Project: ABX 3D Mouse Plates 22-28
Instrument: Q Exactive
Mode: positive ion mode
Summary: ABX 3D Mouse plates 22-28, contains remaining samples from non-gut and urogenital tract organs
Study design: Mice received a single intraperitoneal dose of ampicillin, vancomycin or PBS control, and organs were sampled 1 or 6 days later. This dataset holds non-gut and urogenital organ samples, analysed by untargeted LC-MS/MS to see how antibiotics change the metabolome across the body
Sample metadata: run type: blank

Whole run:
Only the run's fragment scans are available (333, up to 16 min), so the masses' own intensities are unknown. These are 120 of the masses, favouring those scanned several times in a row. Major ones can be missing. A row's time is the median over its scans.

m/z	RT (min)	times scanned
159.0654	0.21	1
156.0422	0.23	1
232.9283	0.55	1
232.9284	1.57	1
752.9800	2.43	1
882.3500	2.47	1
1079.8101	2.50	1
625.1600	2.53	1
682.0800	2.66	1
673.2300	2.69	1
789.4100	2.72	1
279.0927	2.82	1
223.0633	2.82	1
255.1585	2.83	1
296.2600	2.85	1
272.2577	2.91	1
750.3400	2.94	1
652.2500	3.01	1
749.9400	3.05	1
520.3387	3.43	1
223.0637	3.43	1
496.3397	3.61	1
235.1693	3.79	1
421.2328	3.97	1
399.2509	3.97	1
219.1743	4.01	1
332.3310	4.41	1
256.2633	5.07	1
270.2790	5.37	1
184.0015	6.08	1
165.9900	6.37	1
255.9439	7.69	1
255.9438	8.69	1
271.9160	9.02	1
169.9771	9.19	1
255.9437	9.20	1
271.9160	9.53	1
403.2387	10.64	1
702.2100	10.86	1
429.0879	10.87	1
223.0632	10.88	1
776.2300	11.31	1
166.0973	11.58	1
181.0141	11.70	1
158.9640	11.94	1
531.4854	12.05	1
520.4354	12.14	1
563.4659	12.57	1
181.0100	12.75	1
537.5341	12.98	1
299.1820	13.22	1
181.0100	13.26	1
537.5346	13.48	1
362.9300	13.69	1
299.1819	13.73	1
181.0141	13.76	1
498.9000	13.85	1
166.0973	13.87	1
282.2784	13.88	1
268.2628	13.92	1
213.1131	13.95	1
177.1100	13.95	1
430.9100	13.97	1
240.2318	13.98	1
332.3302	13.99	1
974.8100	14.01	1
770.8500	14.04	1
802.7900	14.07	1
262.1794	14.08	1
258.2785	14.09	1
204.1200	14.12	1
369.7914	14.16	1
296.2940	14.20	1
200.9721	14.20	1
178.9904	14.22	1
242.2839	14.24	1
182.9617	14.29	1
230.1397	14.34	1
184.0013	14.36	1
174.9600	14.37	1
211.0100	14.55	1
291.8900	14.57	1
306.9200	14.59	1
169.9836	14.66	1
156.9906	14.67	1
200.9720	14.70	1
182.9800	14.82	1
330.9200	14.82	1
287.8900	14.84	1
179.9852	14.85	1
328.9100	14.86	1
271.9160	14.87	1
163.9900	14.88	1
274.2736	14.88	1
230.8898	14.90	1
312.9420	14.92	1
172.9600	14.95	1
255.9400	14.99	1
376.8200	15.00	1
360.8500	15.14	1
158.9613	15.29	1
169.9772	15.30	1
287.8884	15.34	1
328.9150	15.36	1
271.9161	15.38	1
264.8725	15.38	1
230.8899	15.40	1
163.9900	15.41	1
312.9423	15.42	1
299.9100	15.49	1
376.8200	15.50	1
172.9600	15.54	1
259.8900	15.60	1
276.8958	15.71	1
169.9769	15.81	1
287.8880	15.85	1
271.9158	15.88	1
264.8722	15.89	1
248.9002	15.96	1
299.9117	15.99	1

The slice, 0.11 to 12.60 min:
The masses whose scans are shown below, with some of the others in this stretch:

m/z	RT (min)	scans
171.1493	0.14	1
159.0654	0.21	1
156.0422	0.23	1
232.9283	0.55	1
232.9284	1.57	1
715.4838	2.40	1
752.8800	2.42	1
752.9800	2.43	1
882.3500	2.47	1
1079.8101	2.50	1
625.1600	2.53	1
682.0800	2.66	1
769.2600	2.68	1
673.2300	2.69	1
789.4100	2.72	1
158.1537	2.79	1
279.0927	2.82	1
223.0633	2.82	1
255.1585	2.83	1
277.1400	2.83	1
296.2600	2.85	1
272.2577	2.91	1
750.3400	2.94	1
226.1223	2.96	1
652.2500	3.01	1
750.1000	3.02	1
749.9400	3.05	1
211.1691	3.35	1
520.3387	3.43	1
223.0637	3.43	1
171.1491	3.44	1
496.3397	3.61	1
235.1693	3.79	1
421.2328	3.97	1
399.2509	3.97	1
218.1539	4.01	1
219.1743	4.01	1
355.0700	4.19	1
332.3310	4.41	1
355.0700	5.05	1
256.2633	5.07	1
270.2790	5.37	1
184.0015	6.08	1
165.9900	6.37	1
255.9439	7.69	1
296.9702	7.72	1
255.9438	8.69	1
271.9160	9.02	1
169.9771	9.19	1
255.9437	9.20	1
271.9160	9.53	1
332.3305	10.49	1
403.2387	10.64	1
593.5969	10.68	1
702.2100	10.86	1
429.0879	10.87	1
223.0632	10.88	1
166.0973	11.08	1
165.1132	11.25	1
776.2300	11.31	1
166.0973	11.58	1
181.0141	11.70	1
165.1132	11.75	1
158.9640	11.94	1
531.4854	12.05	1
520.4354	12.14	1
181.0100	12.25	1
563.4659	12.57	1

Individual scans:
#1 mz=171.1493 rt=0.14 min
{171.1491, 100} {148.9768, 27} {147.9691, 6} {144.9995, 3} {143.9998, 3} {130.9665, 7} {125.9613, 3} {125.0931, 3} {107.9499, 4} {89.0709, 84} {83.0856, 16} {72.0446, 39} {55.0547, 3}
C9H19N2O+; most likely C9H18N2O as [M+H]+. No structure assigned.
Possible structures for C9H18N2O [M+H]+ (probability): 3-Cyclohexyl-1,1-dimethylurea, CN(C)C(=O)NC1CCCCC1 (29%); something else (71%)
Fragment ions: m/z 171.1491 precursor; m/z 89.0709 C3H9N2O+ (C6H10 lost); m/z 83.0856 C6H11+ (C3H8N2O lost); m/z 72.0446 C3H6NO+ (C6H13N lost)

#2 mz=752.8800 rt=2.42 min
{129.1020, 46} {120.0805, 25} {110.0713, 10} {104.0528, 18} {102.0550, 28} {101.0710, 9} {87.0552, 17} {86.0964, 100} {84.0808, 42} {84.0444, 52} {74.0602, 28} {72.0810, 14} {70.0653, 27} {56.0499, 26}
Unassigned.

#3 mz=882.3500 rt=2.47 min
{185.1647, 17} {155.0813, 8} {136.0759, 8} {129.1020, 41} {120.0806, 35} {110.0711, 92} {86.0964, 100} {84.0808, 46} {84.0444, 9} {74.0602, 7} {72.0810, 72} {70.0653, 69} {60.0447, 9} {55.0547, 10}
No confident match or formula.

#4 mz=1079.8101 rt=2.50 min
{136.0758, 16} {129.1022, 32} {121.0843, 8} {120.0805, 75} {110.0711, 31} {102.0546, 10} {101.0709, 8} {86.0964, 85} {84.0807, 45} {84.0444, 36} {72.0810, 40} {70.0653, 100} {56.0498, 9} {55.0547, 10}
Unassigned.

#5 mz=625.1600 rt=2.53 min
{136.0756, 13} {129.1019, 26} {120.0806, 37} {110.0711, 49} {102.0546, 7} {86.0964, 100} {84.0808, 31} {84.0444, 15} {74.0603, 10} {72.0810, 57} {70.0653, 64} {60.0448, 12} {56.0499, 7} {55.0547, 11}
Ranked ion formulas (unconfirmed): C18H34N4O18P+, score 0.14.

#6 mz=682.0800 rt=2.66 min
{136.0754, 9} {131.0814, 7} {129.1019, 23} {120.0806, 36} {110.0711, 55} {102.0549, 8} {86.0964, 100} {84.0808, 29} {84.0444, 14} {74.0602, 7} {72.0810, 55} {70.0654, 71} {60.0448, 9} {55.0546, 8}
Not annotated.

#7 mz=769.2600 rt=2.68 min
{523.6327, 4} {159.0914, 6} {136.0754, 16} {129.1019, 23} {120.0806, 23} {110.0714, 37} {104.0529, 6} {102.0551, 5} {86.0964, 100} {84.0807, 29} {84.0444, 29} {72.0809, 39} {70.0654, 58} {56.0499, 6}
No annotation.

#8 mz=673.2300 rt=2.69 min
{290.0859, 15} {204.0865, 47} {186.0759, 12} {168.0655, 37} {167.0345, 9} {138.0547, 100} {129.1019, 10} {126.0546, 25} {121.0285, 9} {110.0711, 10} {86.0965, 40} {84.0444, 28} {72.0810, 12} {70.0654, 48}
The ion is C25H41N2O19+.
Possible structures for C25H42N2O20 [M+H-H2O]+ (probability): beta-Neup5Gc-(2->6)-Galp-(1->4)-GlcpNAc, CC(=O)NC1C(O)OC(CO)C(OC2OC(COC3(C(=O)O)CC(O)C(NC(=O)CO)C(C(O)C(O)CO)O3)C(O)C(O)C2O)C1O (12%); alpha-Neup5Gc-(2->3)-Galp-(1->4)-GlcNAcp, CC(=O)NC1C(O)OC(CO)C(OC2OC(CO)C(O)C(OC3(C(=O)O)CC(O)C(NC(=O)CO)C(C(O)C(O)CO)O3)C2O)C1O (6%); alpha-Neup5Gc-(2->3)-Galp-(1->3)-GlcNAcp, CC(=O)NC1C(O)OC(CO)C(O)C1OC1OC(CO)C(O)C(OC2(C(=O)O)CC(O)C(NC(=O)CO)C(C(O)C(O)CO)O2)C1O (4%); something else (78%)
Fragment ions: m/z 290.0859 C11H16NO8+; m/z 204.0865 C8H14NO5+; m/z 186.0759 C8H12NO4+; m/z 168.0655 C8H10NO3+; m/z 167.0345 C8H7O4+; m/z 138.0547 C7H8NO2+; m/z 129.1019 C6H13N2O+; m/z 126.0546 C6H8NO2+; m/z 121.0285 C7H5O2+; m/z 86.0965 C5H12N+; m/z 84.0444 C4H6NO+; m/z 72.0810 C4H10N+; m/z 70.0654 C4H8N+

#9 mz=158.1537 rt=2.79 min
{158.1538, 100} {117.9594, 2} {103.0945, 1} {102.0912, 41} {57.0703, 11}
C9H20NO+; most likely C9H19NO as [M+H]+. No structure assigned.
Fragment ions: m/z 158.1538 precursor; m/z 102.0912 C5H12NO+ (C4H8 lost); m/z 57.0703 C4H9+

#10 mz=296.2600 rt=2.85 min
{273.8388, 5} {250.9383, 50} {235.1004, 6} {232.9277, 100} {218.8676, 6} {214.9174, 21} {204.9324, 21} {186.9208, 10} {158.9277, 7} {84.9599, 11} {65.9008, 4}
Likely inorganic or metal-containing ion.

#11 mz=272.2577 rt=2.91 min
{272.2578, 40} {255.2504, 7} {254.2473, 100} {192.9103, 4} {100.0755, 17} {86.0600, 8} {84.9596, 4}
C16H34NO2+; most likely C16H33NO2 as [M+H]+. No structure assigned.
Possible structures for C16H33NO2 [M+H]+ (probability): CCCCCCCCCCCCN1CCOC(O)C1 (in silico) (11%); something else (89%)
Fragment ions: m/z 272.2578 precursor; m/z 254.2473 C16H32NO+ (H2O lost); m/z 100.0755 C5H10NO+; m/z 86.0600 C4H8NO+

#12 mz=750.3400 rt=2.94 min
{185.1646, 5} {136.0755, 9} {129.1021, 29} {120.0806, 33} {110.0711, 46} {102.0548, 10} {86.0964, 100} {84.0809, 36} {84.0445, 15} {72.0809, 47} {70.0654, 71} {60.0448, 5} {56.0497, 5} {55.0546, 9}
Level 4: C31H51N5O16 | [M+H]+.
Fragment ions: m/z 185.1646 C10H21N2O+; m/z 136.0755 C8H10NO+; m/z 129.1021 C6H13N2O+; m/z 120.0806 C8H10N+; m/z 110.0711 C5H8N3+; m/z 102.0548 C4H8NO2+; m/z 86.0964 C5H12N+; m/z 84.0809 C5H10N+; m/z 84.0445 C4H6NO+; m/z 72.0809 C4H10N+; m/z 70.0654 C4H8N+; m/z 60.0448 C2H6NO+; m/z 56.0497 C3H6N+; m/z 55.0546 C4H7+

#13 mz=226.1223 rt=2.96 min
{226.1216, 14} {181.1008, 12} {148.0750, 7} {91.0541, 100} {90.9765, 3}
The ion is C15H16NO+.
Fragment ions: m/z 226.1216 precursor; m/z 181.1008 C14H13+ (CH3NO lost); m/z 148.0750 C9H10NO+ (C6H6 lost); m/z 91.0541 C7H7+

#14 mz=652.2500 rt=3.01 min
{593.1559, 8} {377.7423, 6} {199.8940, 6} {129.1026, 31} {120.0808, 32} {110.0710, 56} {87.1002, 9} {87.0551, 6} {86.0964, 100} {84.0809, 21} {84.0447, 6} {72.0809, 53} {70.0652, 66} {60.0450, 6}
Not annotated.

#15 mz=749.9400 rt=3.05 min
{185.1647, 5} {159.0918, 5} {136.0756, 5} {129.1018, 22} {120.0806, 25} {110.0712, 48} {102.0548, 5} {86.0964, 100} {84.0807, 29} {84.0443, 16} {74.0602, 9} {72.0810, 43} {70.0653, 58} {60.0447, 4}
Unassigned.

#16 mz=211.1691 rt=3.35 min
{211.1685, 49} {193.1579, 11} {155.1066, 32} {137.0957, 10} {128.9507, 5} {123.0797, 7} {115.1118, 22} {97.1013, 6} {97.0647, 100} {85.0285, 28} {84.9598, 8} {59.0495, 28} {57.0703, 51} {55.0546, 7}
The ion is C13H23O2+.
Fragment ions: m/z 211.1685 precursor; m/z 193.1579 C13H21O+ (H2O lost); m/z 155.1066 C9H15O2+ (C4H8 lost); m/z 137.0957 C9H13O+ (C4H10O lost); m/z 123.0797 C8H11O+ (C5H12O lost); m/z 115.1118 C7H15O+ (C6H8O lost); m/z 97.1013 C7H13+; m/z 97.0647 C6H9O+; m/z 85.0285 C4H5O2+; m/z 59.0495 C3H7O+; m/z 57.0703 C4H9+; m/z 55.0546 C4H7+

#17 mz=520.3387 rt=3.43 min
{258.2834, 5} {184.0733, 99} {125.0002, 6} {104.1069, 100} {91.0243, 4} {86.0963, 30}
Fragments are those of a lysophosphatidylcholine. Mass fits LPC 18:2, C26H50NO7P, as [M+H]+.
Fragment ions: m/z 184.0733 C5H15NO4P+; m/z 125.0002 C2H6O4P+; m/z 104.1069 C5H14NO+; m/z 86.0963 C5H12N+

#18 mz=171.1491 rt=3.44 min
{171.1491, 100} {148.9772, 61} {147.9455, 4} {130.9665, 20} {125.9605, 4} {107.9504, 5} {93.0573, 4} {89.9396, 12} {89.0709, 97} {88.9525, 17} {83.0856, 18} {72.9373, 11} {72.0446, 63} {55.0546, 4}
C9H19N2O+; most likely C9H18N2O as [M+H]+. No structure assigned.
Possible structures for C9H18N2O [M+H]+ (probability): 3-Cyclohexyl-1,1-dimethylurea, CN(C)C(=O)NC1CCCCC1 (34%); something else (66%)
Fragment ions: m/z 171.1491 precursor; m/z 89.0709 C3H9N2O+ (C6H10 lost); m/z 83.0856 C6H11+ (C3H8N2O lost); m/z 72.0446 C3H6NO+ (C6H13N lost); m/z 55.0546 C4H7+

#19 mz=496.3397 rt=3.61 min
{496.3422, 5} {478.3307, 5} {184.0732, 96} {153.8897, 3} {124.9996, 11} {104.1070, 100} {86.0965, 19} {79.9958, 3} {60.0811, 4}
[M+H]+ of LPC 16:0, C24H50NO7P (rule-based lipid annotation).
Fragment ions: m/z 496.3422 precursor; m/z 478.3307 C24H49NO6P+ (H2O lost); m/z 184.0732 C5H15NO4P+; m/z 124.9996 C2H6O4P+; m/z 104.1070 C5H14NO+; m/z 86.0965 C5H12N+; m/z 60.0811 C3H10N+

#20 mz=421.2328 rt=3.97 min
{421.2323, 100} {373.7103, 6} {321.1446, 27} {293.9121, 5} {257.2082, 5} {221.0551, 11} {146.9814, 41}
C18H39NaO7P+; most likely C18H39O7P as [M+Na]+. No structure assigned.
Fragment ions: m/z 421.2323 precursor; m/z 321.1446 C12H27NaO6P+; m/z 221.0551 C6H15NaO5P+; m/z 146.9814 C2H5NaO4P+

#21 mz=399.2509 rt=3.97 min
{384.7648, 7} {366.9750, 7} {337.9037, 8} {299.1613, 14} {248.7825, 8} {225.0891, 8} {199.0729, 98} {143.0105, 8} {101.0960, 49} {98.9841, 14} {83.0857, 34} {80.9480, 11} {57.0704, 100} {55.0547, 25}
Elutes with scan 20, and the two masses fit one molecule, C18H39O7P, as [M+Na]+ there and [M+H]+ here. [M+H]+ of C18H39O7P: Tri(butoxyethyl)phosphate, CCCCOCCOP(=O)(OCCOCCCC)OCCOCCCC, or an isomer much like it.
Possible structures for C18H39O7P [M+H]+ (probability): Tri(butoxyethyl)phosphate, CCCCOCCOP(=O)(OCCOCCCC)OCCOCCCC (48%); something else (52%)
Fragment ions: m/z 299.1613 C12H28O6P+; m/z 225.0891 C8H18O5P+; m/z 199.0729 C6H16O5P+; m/z 143.0105 C2H8O5P+; m/z 101.0960 C6H13O+; m/z 98.9841 H4O4P+; m/z 83.0857 C6H11+; m/z 57.0704 C4H9+; m/z 55.0547 C4H7+

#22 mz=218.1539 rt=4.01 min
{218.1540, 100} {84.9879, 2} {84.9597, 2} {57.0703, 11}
The ion is C14H20NO+.
Fragment ions: m/z 218.1540 precursor; m/z 57.0703 C4H9+

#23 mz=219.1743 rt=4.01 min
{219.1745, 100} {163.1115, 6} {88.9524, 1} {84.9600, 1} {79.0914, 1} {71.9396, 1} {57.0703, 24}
C15H23O+; most likely C15H22O as [M+H]+. No structure assigned.
Possible structures for C15H22O [M+H]+ (probability): 3,5-Di-tert-butylbenzaldehyde, CC(C)(C)c1cc(C=O)cc(C(C)(C)C)c1 (13%); something else (87%)
Fragment ions: m/z 219.1745 precursor; m/z 163.1115 C11H15O+ (C4H8 lost); m/z 57.0703 C4H9+

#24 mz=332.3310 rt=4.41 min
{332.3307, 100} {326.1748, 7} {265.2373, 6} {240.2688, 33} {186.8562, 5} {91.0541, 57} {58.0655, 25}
[M]+ of C23H42N: Benzyl-dimethyl-tetradecylammonium, CCCCCCCCCCCCCC[N+](C)(C)Cc1ccccc1, or an isomer much like it.
Possible structures for C23H42N [M]+ (probability): Benzyl-dimethyl-tetradecylammonium, CCCCCCCCCCCCCC[N+](C)(C)Cc1ccccc1 (48%); something else (52%)
Fragment ions: m/z 332.3307 precursor; m/z 240.2688 C16H34N+ (C7H8 lost); m/z 91.0541 C7H7+; m/z 58.0655 C3H8N+

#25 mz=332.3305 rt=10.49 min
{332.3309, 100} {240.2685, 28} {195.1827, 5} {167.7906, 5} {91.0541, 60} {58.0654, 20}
[M]+ of C23H42N: Benzyl-dimethyl-tetradecylammonium, CCCCCCCCCCCCCC[N+](C)(C)Cc1ccccc1, or an isomer much like it.
Possible structures for C23H42N [M]+ (probability): Benzyl-dimethyl-tetradecylammonium, CCCCCCCCCCCCCC[N+](C)(C)Cc1ccccc1 (48%); something else (52%)
Fragment ions: m/z 332.3309 precursor; m/z 240.2685 C16H34N+ (C7H8 lost); m/z 91.0541 C7H7+; m/z 58.0654 C3H8N+

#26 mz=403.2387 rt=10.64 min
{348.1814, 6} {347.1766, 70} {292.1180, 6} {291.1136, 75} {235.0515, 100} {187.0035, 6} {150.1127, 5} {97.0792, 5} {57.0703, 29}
C24H36O3P+; most likely C24H35O3P as [M+H]+. No structure assigned. Class: Benzene and substituted derivatives.
Possible structures for C24H35O3P [M+H]+ (probability): CC(C)(C)c1ccc(OP(O)Oc2ccc(C(C)(C)C)cc2C(C)(C)C)cc1 (12%); CC(C)(C)c1ccc(OP(O)Oc2ccccc2C(C)(C)C)c(C(C)(C)C)c1 (9%); CCCCOP(Oc1ccc(C(C)(C)C)cc1)Oc1ccc(C(C)(C)C)cc1 (in silico) (4%); something else (75%)
Fragment ions: m/z 347.1766 C20H28O3P+ (C4H8 lost); m/z 291.1136 C16H20O3P+; m/z 235.0515 C12H12O3P+; m/z 57.0703 C4H9+

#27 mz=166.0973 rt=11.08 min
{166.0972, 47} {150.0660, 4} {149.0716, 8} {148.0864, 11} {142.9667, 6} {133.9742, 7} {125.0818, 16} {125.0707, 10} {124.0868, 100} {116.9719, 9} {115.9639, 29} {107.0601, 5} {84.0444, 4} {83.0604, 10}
C8H12N3O+; most likely C8H11N3O as [M+H]+. No structure assigned. Class: Organonitrogen compounds.
Possible structures for C8H11N3O [M+H]+ (probability): N-(4,6-dimethylpyrimidin-2-yl)acetamide, CC(=O)Nc1nc(C)cc(C)n1 (5%); N-(2,5-dimethylpyrimidin-4-yl)acetamide, CC(=O)Nc1nc(C)ncc1C (in silico) (5%); something else (90%)
Fragment ions: m/z 166.0972 precursor; m/z 149.0716 C8H9N2O+ (NH3 lost); m/z 148.0864 C8H10N3+ (H2O lost); m/z 125.0707 C6H9N2O+ (C2H3N lost); m/z 124.0868 C6H10N3+ (C2H2O lost); m/z 107.0601 C6H7N2+ (C2H5NO lost); m/z 83.0604 C4H7N2+ (C4H5NO lost)

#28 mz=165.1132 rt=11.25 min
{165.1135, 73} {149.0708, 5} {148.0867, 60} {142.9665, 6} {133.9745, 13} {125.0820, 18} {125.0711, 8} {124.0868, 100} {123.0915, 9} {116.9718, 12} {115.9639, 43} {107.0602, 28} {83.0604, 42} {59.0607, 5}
The ion is C8H13N4+.
Fragment ions: m/z 165.1135 precursor; m/z 148.0867 C8H10N3+ (NH3 lost); m/z 125.0820 C5H9N4+ (C3H4 lost); m/z 124.0868 C6H10N3+ (C2H3N lost); m/z 123.0915 C7H11N2+ (CH2N2 lost); m/z 107.0602 C6H7N2+ (C2H6N2 lost); m/z 83.0604 C4H7N2+ (C4H6N2 lost); m/z 59.0607 C2H7N2+

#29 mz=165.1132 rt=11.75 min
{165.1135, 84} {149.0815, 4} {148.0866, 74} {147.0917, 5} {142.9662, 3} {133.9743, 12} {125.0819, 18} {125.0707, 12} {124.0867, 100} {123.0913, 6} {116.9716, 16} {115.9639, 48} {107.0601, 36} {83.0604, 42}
The ion is C8H13N4+.
Fragment ions: m/z 165.1135 precursor; m/z 149.0815 C7H9N4+ (CH4 lost); m/z 148.0866 C8H10N3+ (NH3 lost); m/z 125.0819 C5H9N4+ (C3H4 lost); m/z 124.0867 C6H10N3+ (C2H3N lost); m/z 123.0913 C7H11N2+ (CH2N2 lost); m/z 107.0601 C6H7N2+ (C2H6N2 lost); m/z 83.0604 C4H7N2+ (C4H6N2 lost)

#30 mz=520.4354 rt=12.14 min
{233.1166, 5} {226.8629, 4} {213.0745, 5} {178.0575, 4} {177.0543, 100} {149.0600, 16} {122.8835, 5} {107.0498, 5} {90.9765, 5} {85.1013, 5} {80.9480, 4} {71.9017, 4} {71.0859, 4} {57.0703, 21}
C32H58NO4+; most likely C32H54O4 as [M+NH4]+. No structure assigned.
Fragment ions: m/z 233.1166 C14H17O3+; m/z 177.0543 C10H9O3+; m/z 149.0600 C9H9O2+; m/z 107.0498 C7H7O+; m/z 85.1013 C6H13+; m/z 57.0703 C4H9+

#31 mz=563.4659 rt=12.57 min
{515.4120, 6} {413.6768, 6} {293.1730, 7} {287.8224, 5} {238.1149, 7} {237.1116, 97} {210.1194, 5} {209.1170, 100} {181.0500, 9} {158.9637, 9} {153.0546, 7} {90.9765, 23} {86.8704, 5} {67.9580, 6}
C35H63O5+; most likely C35H62O5 as [M+H]+. No structure assigned.
Fragment ions: m/z 515.4120 C33H55O4+; m/z 293.1730 C17H25O4+; m/z 237.1116 C13H17O4+; m/z 209.1170 C12H17O3+; m/z 181.0500 C9H9O4+; m/z 153.0546 C8H9O3+

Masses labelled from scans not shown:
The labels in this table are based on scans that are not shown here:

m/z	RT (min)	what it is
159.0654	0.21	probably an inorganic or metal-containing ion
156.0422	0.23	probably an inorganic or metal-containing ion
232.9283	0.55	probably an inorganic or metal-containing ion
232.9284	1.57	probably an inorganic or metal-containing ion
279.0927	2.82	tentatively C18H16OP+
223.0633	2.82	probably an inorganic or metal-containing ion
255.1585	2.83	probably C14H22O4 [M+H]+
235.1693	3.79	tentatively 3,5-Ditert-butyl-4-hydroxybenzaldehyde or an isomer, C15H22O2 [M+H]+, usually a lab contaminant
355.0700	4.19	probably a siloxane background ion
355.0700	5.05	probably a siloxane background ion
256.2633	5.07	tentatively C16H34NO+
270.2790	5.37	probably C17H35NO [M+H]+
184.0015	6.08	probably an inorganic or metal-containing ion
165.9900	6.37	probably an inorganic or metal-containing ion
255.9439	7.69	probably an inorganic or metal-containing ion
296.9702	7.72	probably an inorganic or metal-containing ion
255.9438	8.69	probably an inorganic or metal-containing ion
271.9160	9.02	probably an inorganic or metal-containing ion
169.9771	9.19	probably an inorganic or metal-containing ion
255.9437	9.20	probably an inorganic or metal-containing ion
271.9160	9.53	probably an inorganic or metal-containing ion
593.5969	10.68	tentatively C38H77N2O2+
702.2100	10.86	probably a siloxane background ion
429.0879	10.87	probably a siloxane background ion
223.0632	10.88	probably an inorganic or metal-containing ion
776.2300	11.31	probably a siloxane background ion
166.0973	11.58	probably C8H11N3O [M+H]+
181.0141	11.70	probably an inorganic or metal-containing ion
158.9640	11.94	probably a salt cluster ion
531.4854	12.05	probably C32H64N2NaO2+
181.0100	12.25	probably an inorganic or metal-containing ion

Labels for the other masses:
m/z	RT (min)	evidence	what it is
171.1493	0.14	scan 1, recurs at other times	probably C9H18N2O [M+H]+ (perhaps background, or a peak's tail)
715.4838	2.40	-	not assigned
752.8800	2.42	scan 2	not assigned
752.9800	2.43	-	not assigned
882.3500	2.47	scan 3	not assigned
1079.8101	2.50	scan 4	not assigned
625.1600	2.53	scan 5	not assigned
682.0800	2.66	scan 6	not assigned
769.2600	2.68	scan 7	not assigned
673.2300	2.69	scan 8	C25H41N2O19+
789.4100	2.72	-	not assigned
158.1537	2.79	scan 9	probably C9H19NO [M+H]+
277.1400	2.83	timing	probably [M+Na]+ of the molecule that gives 255.1585 (C14H22O4)
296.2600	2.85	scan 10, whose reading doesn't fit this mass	not assigned
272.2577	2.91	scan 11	probably C16H33NO2 [M+H]+
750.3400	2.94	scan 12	probably C31H51N5O16 [M+H]+
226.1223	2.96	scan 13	C15H16NO+
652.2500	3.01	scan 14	not assigned
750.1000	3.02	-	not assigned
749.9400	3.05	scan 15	not assigned
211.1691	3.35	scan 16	C13H23O2+
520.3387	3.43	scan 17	LPC 18:2, C26H50NO7P [M+H]+
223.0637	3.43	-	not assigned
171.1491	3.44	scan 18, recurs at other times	probably C9H18N2O [M+H]+ (perhaps background, or a peak's tail)
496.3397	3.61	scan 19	LPC 16:0, C24H50NO7P [M+H]+
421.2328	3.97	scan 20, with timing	probably [M+Na]+ of the molecule that gives 399.2509 (Tri(butoxyethyl)phosphate or an isomer), usually a lab contaminant
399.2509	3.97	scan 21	Tri(butoxyethyl)phosphate or an isomer, C18H39O7P [M+H]+, usually a lab contaminant
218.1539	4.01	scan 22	C14H20NO+
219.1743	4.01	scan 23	probably C15H22O [M+H]+
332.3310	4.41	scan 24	Benzyl-dimethyl-tetradecylammonium or an isomer, C23H42N [M]+, usually a lab contaminant
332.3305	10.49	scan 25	Benzyl-dimethyl-tetradecylammonium or an isomer, C23H42N [M]+, usually a lab contaminant
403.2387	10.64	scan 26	probably C24H35O3P [M+H]+
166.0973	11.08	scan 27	probably C8H11N3O [M+H]+
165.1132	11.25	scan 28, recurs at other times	C8H13N4+ (perhaps background, or a peak's tail)
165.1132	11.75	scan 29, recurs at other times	C8H13N4+ (perhaps background, or a peak's tail)
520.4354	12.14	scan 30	probably C32H54O4 [M+NH4]+
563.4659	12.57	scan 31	probably C35H62O5 [M+H]+

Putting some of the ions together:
- At 2.83 min, 2 masses probably come from one molecule, C14H22O4: 255.1585 [M+H]+ and 277.1400 [M+Na]+.
- At 3.97 min, 2 masses probably come from one molecule, Tri(butoxyethyl)phosphate or an isomer (C18H39O7P), usually a lab contaminant: 399.2509 [M+H]+ and 421.2328 [M+Na]+.